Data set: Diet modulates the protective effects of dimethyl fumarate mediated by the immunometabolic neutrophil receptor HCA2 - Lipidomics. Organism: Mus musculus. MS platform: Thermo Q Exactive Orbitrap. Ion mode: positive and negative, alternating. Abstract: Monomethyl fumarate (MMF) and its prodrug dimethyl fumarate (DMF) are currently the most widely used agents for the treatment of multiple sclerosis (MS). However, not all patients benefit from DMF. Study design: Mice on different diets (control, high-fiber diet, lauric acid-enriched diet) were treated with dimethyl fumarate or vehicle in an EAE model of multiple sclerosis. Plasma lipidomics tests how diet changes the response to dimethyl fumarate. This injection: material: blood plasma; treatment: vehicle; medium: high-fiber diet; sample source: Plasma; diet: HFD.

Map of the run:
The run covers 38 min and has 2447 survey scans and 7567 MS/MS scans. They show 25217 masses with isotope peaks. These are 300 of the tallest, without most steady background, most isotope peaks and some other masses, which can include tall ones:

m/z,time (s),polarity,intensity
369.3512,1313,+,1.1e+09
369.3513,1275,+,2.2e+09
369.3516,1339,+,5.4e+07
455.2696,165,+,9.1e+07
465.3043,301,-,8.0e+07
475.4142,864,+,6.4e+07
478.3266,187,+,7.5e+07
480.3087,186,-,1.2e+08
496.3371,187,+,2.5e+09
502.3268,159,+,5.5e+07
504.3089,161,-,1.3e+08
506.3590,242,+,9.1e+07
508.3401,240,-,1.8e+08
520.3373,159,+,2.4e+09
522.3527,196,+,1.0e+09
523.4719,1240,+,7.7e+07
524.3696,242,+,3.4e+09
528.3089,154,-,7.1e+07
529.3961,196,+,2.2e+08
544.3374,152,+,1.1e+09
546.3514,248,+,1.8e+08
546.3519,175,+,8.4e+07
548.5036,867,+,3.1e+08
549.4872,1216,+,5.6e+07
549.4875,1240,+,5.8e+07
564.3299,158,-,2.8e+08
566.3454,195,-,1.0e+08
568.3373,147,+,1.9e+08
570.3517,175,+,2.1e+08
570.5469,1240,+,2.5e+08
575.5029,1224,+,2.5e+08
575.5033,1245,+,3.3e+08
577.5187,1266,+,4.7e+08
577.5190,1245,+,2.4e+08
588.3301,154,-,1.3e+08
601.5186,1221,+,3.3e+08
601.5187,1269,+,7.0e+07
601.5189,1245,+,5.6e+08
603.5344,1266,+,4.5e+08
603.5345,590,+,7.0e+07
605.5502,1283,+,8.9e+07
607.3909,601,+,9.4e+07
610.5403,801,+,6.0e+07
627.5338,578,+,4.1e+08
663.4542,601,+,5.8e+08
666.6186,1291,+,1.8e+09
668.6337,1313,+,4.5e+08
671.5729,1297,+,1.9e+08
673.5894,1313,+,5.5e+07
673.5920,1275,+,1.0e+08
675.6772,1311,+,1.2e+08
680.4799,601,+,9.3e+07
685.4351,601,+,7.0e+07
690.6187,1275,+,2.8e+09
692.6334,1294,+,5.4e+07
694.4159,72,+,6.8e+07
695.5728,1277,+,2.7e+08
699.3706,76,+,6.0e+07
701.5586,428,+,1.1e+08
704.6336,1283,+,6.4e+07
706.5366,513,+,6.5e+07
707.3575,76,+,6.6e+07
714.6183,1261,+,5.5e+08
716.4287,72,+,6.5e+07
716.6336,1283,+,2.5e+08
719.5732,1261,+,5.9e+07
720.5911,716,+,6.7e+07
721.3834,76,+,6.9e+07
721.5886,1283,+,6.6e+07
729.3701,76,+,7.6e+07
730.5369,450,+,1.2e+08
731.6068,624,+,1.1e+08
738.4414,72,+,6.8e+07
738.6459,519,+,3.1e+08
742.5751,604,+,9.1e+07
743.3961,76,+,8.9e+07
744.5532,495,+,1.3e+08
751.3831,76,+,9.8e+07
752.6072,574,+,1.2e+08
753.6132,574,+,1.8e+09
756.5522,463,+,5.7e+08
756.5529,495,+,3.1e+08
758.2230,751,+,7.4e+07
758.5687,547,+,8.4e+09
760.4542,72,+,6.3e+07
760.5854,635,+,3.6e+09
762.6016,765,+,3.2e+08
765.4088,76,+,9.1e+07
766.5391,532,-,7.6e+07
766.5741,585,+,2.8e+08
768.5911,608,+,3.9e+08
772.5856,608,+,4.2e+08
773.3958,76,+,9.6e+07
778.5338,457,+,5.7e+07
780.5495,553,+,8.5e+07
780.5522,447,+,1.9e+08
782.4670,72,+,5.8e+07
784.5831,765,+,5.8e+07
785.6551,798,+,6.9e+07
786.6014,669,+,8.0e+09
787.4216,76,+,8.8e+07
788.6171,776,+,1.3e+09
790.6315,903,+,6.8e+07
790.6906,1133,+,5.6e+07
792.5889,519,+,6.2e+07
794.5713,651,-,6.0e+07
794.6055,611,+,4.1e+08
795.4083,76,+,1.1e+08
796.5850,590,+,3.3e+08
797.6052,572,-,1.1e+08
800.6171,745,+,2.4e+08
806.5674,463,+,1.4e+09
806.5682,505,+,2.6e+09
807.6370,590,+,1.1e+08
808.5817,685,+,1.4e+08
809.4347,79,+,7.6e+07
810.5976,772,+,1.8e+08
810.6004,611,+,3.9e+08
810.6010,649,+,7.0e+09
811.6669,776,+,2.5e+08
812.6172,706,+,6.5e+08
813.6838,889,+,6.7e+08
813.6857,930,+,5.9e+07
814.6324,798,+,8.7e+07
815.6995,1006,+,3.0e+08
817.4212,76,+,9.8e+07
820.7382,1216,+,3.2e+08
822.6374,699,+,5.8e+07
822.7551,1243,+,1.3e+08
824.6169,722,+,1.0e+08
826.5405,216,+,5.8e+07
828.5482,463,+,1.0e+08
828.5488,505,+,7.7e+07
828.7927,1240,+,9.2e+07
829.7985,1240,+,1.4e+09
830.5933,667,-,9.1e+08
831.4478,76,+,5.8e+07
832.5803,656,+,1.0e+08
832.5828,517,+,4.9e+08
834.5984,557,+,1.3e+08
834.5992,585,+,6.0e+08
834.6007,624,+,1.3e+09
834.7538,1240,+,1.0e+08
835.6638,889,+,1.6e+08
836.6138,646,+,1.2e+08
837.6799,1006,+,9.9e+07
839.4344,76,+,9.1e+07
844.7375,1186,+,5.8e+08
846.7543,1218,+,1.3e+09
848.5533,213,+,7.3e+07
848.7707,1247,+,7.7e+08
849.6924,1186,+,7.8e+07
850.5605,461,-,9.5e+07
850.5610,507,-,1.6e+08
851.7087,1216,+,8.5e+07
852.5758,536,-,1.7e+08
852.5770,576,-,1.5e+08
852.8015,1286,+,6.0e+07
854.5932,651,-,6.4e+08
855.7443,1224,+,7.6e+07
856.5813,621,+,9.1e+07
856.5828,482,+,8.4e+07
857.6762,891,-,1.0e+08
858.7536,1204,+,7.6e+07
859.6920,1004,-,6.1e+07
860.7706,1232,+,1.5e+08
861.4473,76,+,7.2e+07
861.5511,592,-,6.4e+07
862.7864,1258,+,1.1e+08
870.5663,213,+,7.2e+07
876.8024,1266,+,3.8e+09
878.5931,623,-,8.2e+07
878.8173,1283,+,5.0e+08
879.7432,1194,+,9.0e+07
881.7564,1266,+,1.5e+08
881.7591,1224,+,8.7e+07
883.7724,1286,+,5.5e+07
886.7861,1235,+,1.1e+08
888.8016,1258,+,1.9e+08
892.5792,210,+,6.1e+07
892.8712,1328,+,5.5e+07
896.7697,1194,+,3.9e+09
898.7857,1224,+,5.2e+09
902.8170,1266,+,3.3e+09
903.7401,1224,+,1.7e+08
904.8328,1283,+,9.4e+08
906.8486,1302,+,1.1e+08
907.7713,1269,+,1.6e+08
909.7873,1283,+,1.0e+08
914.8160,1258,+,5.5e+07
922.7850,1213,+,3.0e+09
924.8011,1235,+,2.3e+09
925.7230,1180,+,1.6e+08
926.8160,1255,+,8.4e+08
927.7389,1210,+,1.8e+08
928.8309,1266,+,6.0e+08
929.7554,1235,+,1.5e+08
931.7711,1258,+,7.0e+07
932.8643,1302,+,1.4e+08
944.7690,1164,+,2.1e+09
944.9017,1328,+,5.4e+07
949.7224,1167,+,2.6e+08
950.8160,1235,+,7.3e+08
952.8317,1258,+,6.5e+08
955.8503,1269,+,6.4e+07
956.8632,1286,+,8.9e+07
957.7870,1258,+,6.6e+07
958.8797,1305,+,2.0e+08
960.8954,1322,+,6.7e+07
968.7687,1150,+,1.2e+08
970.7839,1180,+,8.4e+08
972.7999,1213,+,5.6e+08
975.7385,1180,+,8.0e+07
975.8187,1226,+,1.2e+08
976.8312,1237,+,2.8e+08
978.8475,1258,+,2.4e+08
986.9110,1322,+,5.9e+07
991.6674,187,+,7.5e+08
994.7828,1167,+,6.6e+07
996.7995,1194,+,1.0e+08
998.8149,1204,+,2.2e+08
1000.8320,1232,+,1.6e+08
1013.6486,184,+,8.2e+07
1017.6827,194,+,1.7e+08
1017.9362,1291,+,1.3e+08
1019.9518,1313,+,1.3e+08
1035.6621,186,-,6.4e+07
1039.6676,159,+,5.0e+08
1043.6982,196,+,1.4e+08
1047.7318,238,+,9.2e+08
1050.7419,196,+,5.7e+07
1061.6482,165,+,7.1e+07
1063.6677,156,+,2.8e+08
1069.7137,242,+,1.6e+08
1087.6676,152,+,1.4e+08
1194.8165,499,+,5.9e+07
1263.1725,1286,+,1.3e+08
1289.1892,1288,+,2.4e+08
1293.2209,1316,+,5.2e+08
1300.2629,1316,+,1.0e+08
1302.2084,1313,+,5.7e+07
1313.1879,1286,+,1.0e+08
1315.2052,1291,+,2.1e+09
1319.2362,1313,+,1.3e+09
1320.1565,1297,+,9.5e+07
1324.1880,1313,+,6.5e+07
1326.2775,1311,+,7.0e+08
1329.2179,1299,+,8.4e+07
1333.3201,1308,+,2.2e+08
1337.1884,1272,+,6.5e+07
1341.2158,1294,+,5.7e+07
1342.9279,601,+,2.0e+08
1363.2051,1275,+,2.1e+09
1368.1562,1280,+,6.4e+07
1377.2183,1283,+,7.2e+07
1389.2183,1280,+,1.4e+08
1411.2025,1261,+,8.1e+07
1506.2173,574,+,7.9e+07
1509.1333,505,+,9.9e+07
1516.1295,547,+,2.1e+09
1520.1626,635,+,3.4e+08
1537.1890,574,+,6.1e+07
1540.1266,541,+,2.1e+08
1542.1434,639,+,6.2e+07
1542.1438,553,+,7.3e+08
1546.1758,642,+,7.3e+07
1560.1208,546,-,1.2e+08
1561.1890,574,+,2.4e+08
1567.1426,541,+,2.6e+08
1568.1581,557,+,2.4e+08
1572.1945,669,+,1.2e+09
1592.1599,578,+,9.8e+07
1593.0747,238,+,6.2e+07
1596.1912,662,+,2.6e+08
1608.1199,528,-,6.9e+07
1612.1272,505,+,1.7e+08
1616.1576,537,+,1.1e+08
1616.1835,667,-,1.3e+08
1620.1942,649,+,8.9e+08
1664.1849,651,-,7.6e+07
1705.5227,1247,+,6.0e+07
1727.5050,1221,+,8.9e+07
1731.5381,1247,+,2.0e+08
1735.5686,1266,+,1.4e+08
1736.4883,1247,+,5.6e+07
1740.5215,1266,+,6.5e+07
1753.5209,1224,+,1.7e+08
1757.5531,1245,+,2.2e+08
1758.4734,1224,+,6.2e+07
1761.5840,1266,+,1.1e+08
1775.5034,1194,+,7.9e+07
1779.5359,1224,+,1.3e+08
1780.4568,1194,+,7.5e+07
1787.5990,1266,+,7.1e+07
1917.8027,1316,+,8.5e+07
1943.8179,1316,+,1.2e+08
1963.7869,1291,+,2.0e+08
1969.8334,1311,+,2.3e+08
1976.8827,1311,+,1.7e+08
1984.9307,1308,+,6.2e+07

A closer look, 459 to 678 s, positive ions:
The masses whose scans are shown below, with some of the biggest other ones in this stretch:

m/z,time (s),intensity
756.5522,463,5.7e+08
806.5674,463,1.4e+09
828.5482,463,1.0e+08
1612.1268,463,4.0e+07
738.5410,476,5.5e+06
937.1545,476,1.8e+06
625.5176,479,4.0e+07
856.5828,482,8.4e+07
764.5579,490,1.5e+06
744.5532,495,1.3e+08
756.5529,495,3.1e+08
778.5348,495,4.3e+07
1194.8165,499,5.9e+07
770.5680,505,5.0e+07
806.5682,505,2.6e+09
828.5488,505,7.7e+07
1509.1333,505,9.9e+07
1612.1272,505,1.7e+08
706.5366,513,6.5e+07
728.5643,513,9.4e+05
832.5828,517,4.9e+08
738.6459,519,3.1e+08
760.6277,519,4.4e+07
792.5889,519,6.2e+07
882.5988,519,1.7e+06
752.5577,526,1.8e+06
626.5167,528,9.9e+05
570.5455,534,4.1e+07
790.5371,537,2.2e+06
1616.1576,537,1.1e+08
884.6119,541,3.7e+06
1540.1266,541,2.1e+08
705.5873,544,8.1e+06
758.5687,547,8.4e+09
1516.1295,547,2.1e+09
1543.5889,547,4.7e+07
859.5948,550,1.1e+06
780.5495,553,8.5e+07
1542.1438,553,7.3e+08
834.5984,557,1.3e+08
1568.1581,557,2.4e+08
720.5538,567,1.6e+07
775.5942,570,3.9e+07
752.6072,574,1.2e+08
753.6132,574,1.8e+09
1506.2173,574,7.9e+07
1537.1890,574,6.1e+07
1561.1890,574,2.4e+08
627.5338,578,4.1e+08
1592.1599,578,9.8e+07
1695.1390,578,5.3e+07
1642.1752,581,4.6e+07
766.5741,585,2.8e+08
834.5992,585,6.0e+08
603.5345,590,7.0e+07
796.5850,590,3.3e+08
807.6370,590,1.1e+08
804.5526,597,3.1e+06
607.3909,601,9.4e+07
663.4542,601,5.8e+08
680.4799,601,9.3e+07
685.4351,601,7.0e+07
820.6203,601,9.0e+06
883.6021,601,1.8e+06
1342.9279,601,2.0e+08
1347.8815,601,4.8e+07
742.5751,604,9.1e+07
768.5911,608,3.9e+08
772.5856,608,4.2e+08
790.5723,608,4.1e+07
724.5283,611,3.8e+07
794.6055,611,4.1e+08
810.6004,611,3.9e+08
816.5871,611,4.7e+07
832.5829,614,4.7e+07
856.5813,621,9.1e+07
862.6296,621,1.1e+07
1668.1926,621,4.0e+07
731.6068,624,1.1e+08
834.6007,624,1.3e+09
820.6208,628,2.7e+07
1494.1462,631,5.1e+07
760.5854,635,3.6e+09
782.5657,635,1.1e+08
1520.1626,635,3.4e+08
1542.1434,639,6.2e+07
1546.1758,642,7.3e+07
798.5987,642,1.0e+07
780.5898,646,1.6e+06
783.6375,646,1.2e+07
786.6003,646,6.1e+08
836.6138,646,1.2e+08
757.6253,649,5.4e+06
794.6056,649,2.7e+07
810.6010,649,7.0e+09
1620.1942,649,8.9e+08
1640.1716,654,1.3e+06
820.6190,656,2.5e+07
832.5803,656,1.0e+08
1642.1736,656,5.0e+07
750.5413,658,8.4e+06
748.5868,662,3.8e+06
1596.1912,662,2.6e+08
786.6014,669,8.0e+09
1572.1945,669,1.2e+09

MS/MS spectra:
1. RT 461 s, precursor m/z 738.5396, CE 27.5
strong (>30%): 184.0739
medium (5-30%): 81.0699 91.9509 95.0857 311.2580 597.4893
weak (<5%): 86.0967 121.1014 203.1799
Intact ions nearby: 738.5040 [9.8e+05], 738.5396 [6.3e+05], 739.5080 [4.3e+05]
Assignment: C42H77NO7P+; most likely C42H76NO7P as [M+H]+. No structure assigned. (p = 0.74) The spectrum may be mixed.
Annotated peaks:
  m/z 81.0699 C6H9+
  m/z 86.0967 C5H12N+
  m/z 95.0857 C7H11+
  m/z 121.1014 C9H13+
  m/z 184.0739 C5H15NO4P+
  m/z 203.1799 C15H23+
  m/z 311.2580 C19H35O3+

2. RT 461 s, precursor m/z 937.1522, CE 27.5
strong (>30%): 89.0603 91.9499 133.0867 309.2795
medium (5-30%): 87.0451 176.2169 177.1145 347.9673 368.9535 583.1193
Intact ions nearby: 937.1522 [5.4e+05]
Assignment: By mass alone: 89.0603 C4H9O2+, 87.0451 C4H7O2+. Commonly read as 89.0603 (polyethylene glycol unit), though other structures fit.

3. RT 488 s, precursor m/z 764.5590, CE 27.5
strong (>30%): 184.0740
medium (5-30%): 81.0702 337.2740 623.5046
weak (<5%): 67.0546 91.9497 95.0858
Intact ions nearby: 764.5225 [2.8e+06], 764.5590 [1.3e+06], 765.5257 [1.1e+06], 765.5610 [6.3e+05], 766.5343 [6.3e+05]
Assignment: C44H79NO7P+; most likely C44H78NO7P as [M+H]+. No structure assigned. (p = 0.93). Likely class: Glycerophospholipids.
Annotated peaks:
  m/z 67.0546 C5H7+
  m/z 81.0702 C6H9+
  m/z 95.0858 C7H11+
  m/z 184.0740 C5H15NO4P+
  m/z 337.2740 C21H37O3+

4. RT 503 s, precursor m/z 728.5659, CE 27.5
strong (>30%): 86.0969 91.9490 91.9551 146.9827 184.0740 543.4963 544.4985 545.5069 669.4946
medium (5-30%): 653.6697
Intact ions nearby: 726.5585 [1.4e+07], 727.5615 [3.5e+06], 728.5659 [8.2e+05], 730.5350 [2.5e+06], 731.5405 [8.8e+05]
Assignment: Precursor loses C3H9N to 669.4946. By mass alone: 86.0969 C5H12N+.

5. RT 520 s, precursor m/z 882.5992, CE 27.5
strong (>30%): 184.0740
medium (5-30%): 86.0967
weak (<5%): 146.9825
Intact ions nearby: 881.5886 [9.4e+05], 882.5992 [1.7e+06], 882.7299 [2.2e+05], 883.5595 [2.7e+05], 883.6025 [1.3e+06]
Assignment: C52H85NO8P+; most likely C52H84NO8P as [M+H]+. No structure assigned. This scan alone may not settle the call. (p = 0.74).
Annotated peaks:
  m/z 86.0967 C5H12N+
  m/z 184.0740 C5H15NO4P+

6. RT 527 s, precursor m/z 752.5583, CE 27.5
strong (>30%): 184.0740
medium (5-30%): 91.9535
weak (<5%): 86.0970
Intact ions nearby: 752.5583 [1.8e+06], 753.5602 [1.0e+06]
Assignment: Best ion formula, uncertain: C43H79NO7P+. This ion alone may not settle the call. (p = 0.82).
Annotated peaks:
  m/z 86.0970 C5H12N+
  m/z 184.0740 C5H15NO4P+

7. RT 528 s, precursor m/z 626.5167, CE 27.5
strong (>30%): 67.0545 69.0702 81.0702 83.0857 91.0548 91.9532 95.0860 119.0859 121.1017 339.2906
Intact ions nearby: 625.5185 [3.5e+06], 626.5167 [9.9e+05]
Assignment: By mass alone: 121.1017 C9H13+, 119.0859 C9H11+, 95.0860 C7H11+, 91.0548 C7H7+, 83.0857 C6H11+, 81.0702 C6H9+, 69.0702 C5H9+, 67.0545 C5H7+. Commonly read as 91.0548 (benzyl or tropylium), though other structures fit.

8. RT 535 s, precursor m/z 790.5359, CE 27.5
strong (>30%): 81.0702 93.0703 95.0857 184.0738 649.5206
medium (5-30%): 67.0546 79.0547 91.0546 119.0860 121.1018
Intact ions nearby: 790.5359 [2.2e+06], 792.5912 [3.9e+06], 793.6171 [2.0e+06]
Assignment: Ion formula C45H77NO8P+; adduct and structure open. (p = 1.00).
Annotated peaks:
  m/z 67.0546 C5H7+
  m/z 79.0547 C6H7+
  m/z 81.0702 C6H9+
  m/z 91.0546 C7H7+
  m/z 93.0703 C7H9+
  m/z 95.0857 C7H11+
  m/z 119.0860 C9H11+
  m/z 121.1018 C9H13+
  m/z 184.0738 C5H15NO4P+
  m/z 649.5206 C43H69O4+ (loss of C2H8NO4P)

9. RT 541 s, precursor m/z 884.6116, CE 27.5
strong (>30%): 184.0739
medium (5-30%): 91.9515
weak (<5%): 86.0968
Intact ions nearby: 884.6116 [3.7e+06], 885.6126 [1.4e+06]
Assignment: Fragments are those of a phosphatidylcholine. Mass fits PC 44:9, C52H86NO8P, as [M+H]+.
Annotated peaks:
  m/z 86.0968 C5H12N+
  m/z 184.0739 C5H15NO4P+

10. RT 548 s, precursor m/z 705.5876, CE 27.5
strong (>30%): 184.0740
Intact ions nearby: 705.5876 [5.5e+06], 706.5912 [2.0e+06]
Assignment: C39H82N2O6P+; most likely C39H81N2O6P as [M+H]+. No structure assigned. (p = 0.92).
Annotated peaks:
  m/z 184.0740 C5H15NO4P+

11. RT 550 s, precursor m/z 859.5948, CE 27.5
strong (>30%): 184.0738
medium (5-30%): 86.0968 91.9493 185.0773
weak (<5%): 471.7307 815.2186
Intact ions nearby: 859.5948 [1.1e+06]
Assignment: Best ion formula, uncertain: C46H85NO11P+. What was isolated is the M+1 isotope of that ion. (p = 0.54)

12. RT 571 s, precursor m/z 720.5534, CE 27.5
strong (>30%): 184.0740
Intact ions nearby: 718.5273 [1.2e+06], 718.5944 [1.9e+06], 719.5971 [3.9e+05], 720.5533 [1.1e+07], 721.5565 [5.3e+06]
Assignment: Ion formula C39H79NO8P+; adduct and structure open. (p = 1.00).
Annotated peaks:
  m/z 184.0740 C5H15NO4P+

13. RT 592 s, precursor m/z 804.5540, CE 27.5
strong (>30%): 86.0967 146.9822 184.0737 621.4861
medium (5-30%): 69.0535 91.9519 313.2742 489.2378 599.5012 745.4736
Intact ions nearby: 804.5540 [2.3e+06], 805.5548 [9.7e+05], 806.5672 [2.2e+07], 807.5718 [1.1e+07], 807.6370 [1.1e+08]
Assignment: Ion formula C44H80NNaO8P+; adduct and structure open. (p = 0.96).
Annotated peaks:
  m/z 86.0967 C5H12N+
  m/z 146.9822 C2H5NaO4P+
  m/z 313.2742 C19H37O3+
  m/z 489.2378 C25H39NaO6P+

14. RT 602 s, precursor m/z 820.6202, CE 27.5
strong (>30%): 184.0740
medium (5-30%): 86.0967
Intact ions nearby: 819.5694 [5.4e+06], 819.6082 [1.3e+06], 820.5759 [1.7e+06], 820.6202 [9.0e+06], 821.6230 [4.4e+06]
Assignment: C48H87NO7P+; most likely C48H86NO7P as [M+H]+. No structure assigned. (p = 0.91).
Annotated peaks:
  m/z 86.0967 C5H12N+
  m/z 184.0740 C5H15NO4P+

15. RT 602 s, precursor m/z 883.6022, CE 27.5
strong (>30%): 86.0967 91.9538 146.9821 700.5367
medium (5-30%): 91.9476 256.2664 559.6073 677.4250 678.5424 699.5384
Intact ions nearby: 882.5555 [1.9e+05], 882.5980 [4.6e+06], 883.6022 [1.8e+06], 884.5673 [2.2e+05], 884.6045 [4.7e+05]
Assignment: By mass alone: 86.0967 C5H12N+. Commonly read as 86.0967 (leucine or isoleucine immonium), though other structures fit.

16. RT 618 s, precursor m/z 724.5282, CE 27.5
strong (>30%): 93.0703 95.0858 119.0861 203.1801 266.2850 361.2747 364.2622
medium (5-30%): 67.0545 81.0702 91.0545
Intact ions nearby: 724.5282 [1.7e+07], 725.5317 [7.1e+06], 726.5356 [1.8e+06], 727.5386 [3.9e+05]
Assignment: Ion formula C41H75NO7P+; adduct and structure open. (p = 1.00). Likely class: Glycerophospholipids.
Annotated peaks:
  m/z 67.0545 C5H7+
  m/z 81.0702 C6H9+
  m/z 91.0545 C7H7+
  m/z 93.0703 C7H9+
  m/z 95.0858 C7H11+
  m/z 119.0861 C9H11+
  m/z 203.1801 C15H23+
  m/z 266.2850 C18H36N+
  m/z 361.2747 C23H37O3+

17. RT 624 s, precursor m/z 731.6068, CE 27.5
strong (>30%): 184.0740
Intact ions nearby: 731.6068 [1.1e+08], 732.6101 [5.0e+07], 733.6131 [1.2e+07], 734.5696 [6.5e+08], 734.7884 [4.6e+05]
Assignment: Fragments are those of a sphingomyelin. Mass fits SM 36:1;O2, C41H83N2O6P, as [M+H]+. Only the total of carbons and double bonds is known.
Annotated peaks:
  m/z 184.0740 C5H15NO4P+

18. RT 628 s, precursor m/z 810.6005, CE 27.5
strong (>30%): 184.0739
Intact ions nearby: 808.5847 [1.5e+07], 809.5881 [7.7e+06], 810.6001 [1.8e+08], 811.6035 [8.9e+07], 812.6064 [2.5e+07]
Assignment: C46H85NO8P+; most likely C46H84NO8P as [M+H]+. No structure assigned. (p = 1.00). Likely class: Glycerophospholipids.
Annotated peaks:
  m/z 184.0739 C5H15NO4P+

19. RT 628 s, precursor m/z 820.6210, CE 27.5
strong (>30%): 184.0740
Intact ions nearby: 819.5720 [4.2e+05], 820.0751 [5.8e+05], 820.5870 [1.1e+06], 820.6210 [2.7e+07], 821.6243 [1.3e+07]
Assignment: ether phosphatidylcholine; PC O-40:6; C48H86NO7P; [M+H]+. Only the total of carbons and double bonds is known.
Annotated peaks:
  m/z 184.0740 C5H15NO4P+

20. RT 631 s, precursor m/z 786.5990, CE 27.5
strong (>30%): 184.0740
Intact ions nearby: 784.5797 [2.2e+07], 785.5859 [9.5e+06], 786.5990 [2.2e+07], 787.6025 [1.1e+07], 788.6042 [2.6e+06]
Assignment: Ion formula C44H85NO8P+; adduct and structure open. (p = 1.00).
Annotated peaks:
  m/z 184.0740 C5H15NO4P+

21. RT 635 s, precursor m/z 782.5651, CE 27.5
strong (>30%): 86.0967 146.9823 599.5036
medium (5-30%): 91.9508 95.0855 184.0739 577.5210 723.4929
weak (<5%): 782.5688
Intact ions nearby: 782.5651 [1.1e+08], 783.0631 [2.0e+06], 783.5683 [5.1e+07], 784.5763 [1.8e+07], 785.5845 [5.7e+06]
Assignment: Ion formula C42H82NNaO8P+; adduct and structure open. (p = 1.00).
Annotated peaks:
  m/z 86.0967 C5H12N+
  m/z 95.0855 C7H11+
  m/z 146.9823 C2H5NaO4P+
  m/z 723.4929 C39H73NaO8P+ (loss of C3H9N)
  m/z 782.5688 C42H82NNaO8P+ (precursor)

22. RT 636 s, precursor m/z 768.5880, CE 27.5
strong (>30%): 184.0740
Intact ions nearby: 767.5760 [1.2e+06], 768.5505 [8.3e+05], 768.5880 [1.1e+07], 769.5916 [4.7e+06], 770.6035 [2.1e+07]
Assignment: [M+H]+ of PC O-36:4, C44H82NO7P (rule-based lipid annotation).
Annotated peaks:
  m/z 184.0740 C5H15NO4P+

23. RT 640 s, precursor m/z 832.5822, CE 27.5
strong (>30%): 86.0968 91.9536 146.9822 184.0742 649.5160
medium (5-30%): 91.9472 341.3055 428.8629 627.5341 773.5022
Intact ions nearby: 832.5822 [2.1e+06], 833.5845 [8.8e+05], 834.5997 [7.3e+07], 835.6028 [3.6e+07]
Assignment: C46H84NNaO8P+; most likely C46H84NO8P as [M+Na]+. No structure assigned. (p = 0.93).
Annotated peaks:
  m/z 86.0968 C5H12N+
  m/z 146.9822 C2H5NaO4P+
  m/z 341.3055 C21H41O3+

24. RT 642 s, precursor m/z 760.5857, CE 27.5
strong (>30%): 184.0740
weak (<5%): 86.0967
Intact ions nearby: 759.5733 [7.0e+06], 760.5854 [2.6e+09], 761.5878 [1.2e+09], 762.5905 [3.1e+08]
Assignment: Comes out with scan 21, and the two masses fit one molecule, C42H82NO8P, as [M+Na]+ there and [M+H]+ here. So this ion is probably C42H83NO8P+.
Annotated peaks:
  m/z 86.0967 C5H12N+
  m/z 184.0740 C5H15NO4P+

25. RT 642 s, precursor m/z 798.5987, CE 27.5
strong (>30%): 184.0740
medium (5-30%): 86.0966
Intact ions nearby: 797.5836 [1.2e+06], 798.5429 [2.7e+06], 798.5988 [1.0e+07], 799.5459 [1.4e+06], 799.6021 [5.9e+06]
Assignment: Ion formula C45H85NO8P+; adduct and structure open. (p = 1.00).
Annotated peaks:
  m/z 86.0966 C5H12N+
  m/z 184.0740 C5H15NO4P+

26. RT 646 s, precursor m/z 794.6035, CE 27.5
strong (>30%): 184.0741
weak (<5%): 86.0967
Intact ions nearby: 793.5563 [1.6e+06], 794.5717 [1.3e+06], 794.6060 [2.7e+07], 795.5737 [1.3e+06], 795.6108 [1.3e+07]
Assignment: [M+H]+ of PC O-38:5, C46H84NO7P (rule-based lipid annotation).
Annotated peaks:
  m/z 86.0967 C5H12N+
  m/z 184.0741 C5H15NO4P+

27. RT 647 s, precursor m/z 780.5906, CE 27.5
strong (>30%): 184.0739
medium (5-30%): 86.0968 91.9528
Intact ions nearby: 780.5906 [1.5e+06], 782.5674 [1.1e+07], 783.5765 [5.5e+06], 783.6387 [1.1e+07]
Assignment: Ion formula C45H83NO7P+; adduct and structure open. (p = 0.96).
Annotated peaks:
  m/z 86.0968 C5H12N+
  m/z 184.0739 C5H15NO4P+

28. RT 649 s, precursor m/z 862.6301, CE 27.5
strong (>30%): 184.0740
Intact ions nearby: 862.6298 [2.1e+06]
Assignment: [M+H]+ of PC 42:6, C50H88NO8P (rule-based lipid annotation). Only the total of carbons and double bonds is known.
Annotated peaks:
  m/z 184.0740 C5H15NO4P+

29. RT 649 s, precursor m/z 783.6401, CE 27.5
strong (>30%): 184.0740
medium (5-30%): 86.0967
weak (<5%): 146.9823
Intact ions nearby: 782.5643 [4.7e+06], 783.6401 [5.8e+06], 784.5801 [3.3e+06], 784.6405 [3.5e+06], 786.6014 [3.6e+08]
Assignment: C45H88N2O6P+; most likely C45H87N2O6P as [M+H]+. No structure assigned. (p = 0.97).
Annotated peaks:
  m/z 86.0967 C5H12N+
  m/z 184.0740 C5H15NO4P+

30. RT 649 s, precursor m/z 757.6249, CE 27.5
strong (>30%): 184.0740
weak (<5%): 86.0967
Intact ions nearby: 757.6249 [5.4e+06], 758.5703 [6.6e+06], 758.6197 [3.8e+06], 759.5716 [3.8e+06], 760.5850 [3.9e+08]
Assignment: Lipid: SM 38:2;O2 (C43H85N2O6P, [M+H]+).
Annotated peaks:
  m/z 86.0967 C5H12N+
  m/z 184.0740 C5H15NO4P+

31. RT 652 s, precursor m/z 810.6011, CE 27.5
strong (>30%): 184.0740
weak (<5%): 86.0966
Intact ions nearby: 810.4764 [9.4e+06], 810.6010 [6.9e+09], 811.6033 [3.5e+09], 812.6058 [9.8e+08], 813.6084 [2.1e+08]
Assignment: PC 38:4, C46H84NO8P, [M+H]+; phosphatidylcholine by its class-specific fragments. Only the total of carbons and double bonds is known.
Annotated peaks:
  m/z 86.0966 C5H12N+
  m/z 184.0740 C5H15NO4P+

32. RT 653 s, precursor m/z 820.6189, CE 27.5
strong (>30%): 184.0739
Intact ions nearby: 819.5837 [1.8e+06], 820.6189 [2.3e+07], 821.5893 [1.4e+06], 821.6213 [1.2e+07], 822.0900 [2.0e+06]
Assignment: ether phosphatidylcholine; PC O-40:6; C48H86NO7P; [M+H]+. Only the total of carbons and double bonds is known.
Annotated peaks:
  m/z 184.0739 C5H15NO4P+

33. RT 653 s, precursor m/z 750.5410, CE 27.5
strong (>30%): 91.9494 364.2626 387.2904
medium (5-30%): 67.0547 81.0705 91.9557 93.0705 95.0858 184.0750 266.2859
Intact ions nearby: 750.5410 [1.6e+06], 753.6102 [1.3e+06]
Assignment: Ion formula C43H77NO7P+; adduct and structure open. (p = 0.99).
Annotated peaks:
  m/z 67.0547 C5H7+
  m/z 81.0705 C6H9+
  m/z 93.0705 C7H9+
  m/z 95.0858 C7H11+
  m/z 266.2859 C18H36N+
  m/z 387.2904 C25H39O3+

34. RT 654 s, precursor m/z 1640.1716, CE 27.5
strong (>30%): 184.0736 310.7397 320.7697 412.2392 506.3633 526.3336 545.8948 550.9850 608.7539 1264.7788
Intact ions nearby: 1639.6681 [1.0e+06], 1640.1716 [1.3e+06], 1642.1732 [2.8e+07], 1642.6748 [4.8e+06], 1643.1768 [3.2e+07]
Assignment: Best ion formula, uncertain: C94H165N2O16P2+.
Annotated peaks:
  m/z 184.0736 C5H15NO4P+
  m/z 1264.7788 C68H116NO16P2+

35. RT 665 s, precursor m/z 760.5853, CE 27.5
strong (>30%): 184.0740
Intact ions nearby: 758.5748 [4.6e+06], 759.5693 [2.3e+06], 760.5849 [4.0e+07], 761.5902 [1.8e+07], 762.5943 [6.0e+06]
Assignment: This mass peaks at the same time as that of scan 21, and the two masses fit one molecule, C42H82NO8P, as [M+Na]+ there and [M+H]+ here. The ion is then C42H83NO8P+.
Annotated peaks:
  m/z 184.0740 C5H15NO4P+

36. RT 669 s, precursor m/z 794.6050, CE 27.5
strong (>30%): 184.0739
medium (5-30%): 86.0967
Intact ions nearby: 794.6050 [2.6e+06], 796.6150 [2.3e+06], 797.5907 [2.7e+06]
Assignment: Lipid: PC O-38:5 (C46H84NO7P, [M+H]+). Sum composition; the individual chains are not resolved.
Annotated peaks:
  m/z 86.0967 C5H12N+
  m/z 184.0739 C5H15NO4P+

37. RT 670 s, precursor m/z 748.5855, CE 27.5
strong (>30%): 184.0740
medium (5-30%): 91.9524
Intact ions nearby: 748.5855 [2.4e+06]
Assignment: Level 3: PC 33:0 | C41H82NO8P | [M+H]+.
Annotated peaks:
  m/z 184.0740 C5H15NO4P+

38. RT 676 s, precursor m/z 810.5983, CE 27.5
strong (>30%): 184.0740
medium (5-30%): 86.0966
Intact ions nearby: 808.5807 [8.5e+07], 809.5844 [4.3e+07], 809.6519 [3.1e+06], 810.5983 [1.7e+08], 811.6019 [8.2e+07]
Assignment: C46H85NO8P+; most likely C46H84NO8P as [M+H]+. No structure assigned. (p = 0.95).
Annotated peaks:
  m/z 86.0966 C5H12N+
  m/z 184.0740 C5H15NO4P+

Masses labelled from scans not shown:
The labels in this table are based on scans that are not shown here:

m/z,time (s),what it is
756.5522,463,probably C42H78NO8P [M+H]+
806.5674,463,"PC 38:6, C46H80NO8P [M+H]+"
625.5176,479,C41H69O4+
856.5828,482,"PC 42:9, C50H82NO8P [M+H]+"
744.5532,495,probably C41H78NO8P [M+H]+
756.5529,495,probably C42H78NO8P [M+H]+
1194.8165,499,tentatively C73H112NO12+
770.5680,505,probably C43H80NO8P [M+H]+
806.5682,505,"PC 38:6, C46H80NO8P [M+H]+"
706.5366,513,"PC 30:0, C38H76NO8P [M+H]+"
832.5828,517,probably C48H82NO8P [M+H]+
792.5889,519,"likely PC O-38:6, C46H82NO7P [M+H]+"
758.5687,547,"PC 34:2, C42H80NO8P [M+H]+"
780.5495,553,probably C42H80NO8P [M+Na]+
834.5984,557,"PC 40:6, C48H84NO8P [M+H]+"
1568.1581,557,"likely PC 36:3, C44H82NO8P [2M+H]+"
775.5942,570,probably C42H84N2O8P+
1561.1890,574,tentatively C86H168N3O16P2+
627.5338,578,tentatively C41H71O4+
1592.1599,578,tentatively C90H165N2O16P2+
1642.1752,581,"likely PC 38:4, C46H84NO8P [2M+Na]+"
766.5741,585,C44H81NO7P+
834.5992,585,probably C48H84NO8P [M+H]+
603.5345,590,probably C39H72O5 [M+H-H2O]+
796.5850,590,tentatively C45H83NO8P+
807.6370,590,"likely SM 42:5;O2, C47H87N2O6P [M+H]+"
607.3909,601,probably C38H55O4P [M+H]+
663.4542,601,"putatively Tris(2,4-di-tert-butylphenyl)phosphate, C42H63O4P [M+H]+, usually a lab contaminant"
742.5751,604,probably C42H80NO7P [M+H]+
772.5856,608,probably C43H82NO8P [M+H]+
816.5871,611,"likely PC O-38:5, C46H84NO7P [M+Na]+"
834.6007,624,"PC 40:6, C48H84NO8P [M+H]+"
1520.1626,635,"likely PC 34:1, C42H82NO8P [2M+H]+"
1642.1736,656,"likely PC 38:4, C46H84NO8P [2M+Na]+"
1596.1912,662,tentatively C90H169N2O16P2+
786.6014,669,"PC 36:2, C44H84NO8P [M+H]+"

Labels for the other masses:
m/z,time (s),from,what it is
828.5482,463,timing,probably [M+Na]+ of the molecule that gives 806.5674 (PC 38:6)
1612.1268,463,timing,probably [2M+H]+ of the molecule that gives 806.5674 (PC 38:6)
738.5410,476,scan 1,probably C42H76NO7P [M+H]+ (the spectrum may be mixed)
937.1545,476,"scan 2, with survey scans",probably an isotope peak of 936.6516
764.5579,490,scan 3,probably C44H78NO7P [M+H]+
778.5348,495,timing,probably [M+Na]+ of the molecule that gives 756.5529 (C42H78NO8P)
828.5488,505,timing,probably [M+Na]+ of the molecule that gives 806.5682 (PC 38:6)
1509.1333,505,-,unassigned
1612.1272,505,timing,probably [2M+H]+ of the molecule that gives 806.5682 (PC 38:6)
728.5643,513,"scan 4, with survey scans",probably an isotope peak of 725.5551
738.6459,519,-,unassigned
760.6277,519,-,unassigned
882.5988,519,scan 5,probably C52H84NO8P [M+H]+
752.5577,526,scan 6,tentatively C43H79NO7P+
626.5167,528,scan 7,unassigned
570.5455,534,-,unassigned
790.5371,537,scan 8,C45H77NO8P+
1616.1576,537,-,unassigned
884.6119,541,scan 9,"PC 44:9, C52H86NO8P [M+H]+"
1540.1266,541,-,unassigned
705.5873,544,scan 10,probably C39H81N2O6P [M+H]+
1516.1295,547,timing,probably [2M+H]+ of the molecule that gives 758.5687 (PC 34:2)
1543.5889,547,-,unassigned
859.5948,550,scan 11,perhaps an isotope peak of C46H85NO11P+
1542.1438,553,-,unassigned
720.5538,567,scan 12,C39H79NO8P+
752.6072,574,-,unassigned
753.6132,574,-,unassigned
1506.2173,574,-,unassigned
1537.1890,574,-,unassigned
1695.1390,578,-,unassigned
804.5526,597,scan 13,C44H80NNaO8P+
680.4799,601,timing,"probably [M+NH4]+ of the molecule that gives 663.4542 (putatively Tris(2,4-di-tert-butylphenyl)phosphate), usually a lab contaminant"
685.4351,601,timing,"probably [M+Na]+ of the molecule that gives 663.4542 (putatively Tris(2,4-di-tert-butylphenyl)phosphate), usually a lab contaminant"
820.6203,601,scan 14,probably C48H86NO7P [M+H]+
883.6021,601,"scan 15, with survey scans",probably an isotope peak of 880.5905
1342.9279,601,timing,"probably [2M+NH4]+ of the molecule that gives 663.4542 (putatively Tris(2,4-di-tert-butylphenyl)phosphate), usually a lab contaminant"
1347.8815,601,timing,"probably [2M+Na]+ of the molecule that gives 663.4542 (putatively Tris(2,4-di-tert-butylphenyl)phosphate), usually a lab contaminant"
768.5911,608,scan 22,"PC O-36:4, C44H82NO7P [M+H]+"
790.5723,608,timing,probably [M+Na]+ of the molecule that gives 768.5911 (PC O-36:4)
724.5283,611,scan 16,C41H75NO7P+
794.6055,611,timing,probably [M+H]+ of the molecule that gives 816.5871 (likely PC O-38:5)
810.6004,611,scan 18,probably C46H84NO8P [M+H]+
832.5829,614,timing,probably [M+Na]+ of the molecule that gives 810.6004 (C46H84NO8P)
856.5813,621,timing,probably [M+Na]+ of the molecule that gives 834.6007 (PC 40:6)
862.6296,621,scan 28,"PC 42:6, C50H88NO8P [M+H]+"
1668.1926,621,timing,probably [2M+H]+ of the molecule that gives 834.6007 (PC 40:6)
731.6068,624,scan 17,"SM 36:1;O2, C41H83N2O6P [M+H]+"
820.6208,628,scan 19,"PC O-40:6, C48H86NO7P [M+H]+"
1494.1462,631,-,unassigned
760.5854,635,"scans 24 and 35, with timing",probably [M+H]+ of the molecule that gives 1520.1626 (likely PC 34:1)
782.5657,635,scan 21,C42H82NNaO8P+
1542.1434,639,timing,probably [2M+Na]+ of the molecule that gives 1520.1626 (likely PC 34:1)
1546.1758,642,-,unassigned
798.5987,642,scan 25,C45H85NO8P+
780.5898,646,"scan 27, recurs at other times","C45H83NO7P+ (perhaps background, or a peak's tail)"
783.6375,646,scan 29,probably C45H87N2O6P [M+H]+
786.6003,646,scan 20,C44H85NO8P+
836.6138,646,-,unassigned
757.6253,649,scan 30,"SM 38:2;O2, C43H85N2O6P [M+H]+"
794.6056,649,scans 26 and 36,"PC O-38:5, C46H84NO7P [M+H]+"
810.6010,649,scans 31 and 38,"PC 38:4, C46H84NO8P [M+H]+"
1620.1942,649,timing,probably [2M+H]+ of the molecule that gives 810.6010 (PC 38:4)
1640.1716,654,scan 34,tentatively C94H165N2O16P2+
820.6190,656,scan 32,"PC O-40:6, C48H86NO7P [M+H]+"
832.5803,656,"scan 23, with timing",probably [M+Na]+ of the molecule that gives 1642.1736 (likely PC 38:4)
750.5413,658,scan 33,C43H77NO7P+
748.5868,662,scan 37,"PC 33:0, C41H82NO8P [M+H]+"
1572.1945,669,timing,probably [2M+H]+ of the molecule that gives 786.6014 (PC 36:2)

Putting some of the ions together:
- At 463 s, 3 masses probably come from one molecule, PC 38:6 (C46H80NO8P): 806.5674 [M+H]+, 828.5482 [M+Na]+ and 1612.1268 [2M+H]+.
- At 495 s, 2 masses probably come from one molecule, C42H78NO8P: 756.5529 [M+H]+ and 778.5348 [M+Na]+.
- At 505 s, 3 masses probably come from one molecule, PC 38:6 (C46H80NO8P): 806.5682 [M+H]+, 828.5488 [M+Na]+ and 1612.1272 [2M+H]+.
- At 547 s, 2 masses probably come from one molecule, PC 34:2 (C42H80NO8P): 758.5687 [M+H]+ and 1516.1295 [2M+H]+.
- At 601 s, 5 masses probably come from one molecule, putatively Tris(2,4-di-tert-butylphenyl)phosphate (C42H63O4P), usually a lab contaminant: 663.4542 [M+H]+, 685.4351 [M+Na]+, 680.4799 [M+NH4]+, 1347.8815 [2M+Na]+ and 1342.9279 [2M+NH4]+.
- At 608 s, 2 masses probably come from one molecule, PC O-36:4 (C44H82NO7P): 768.5911 [M+H]+ and 790.5723 [M+Na]+.
- At 611 s, 2 masses probably come from one molecule, likely PC O-38:5 (C46H84NO7P): 816.5871 [M+Na]+ and 794.6055 [M+H]+.
- At 611 s, 2 masses probably come from one molecule, C46H84NO8P: 810.6004 [M+H]+ and 832.5829 [M+Na]+.
- At 624 s, 3 masses probably come from one molecule, PC 40:6 (C48H84NO8P): 834.6007 [M+H]+, 856.5813 [M+Na]+ and 1668.1926 [2M+H]+.
- At 635 s, 3 masses probably come from one molecule, likely PC 34:1 (C42H82NO8P): 1520.1626 [2M+H]+, 760.5854 [M+H]+ and 1542.1434 [2M+Na]+.
- At 649 s, 2 masses probably come from one molecule, PC 38:4 (C46H84NO8P): 810.6010 [M+H]+ and 1620.1942 [2M+H]+.
- At 656 s, 2 masses probably come from one molecule, likely PC 38:4 (C46H84NO8P): 1642.1736 [2M+Na]+ and 832.5803 [M+Na]+.
- At 669 s, 2 masses probably come from one molecule, PC 36:2 (C44H84NO8P): 786.6014 [M+H]+ and 1572.1945 [2M+H]+.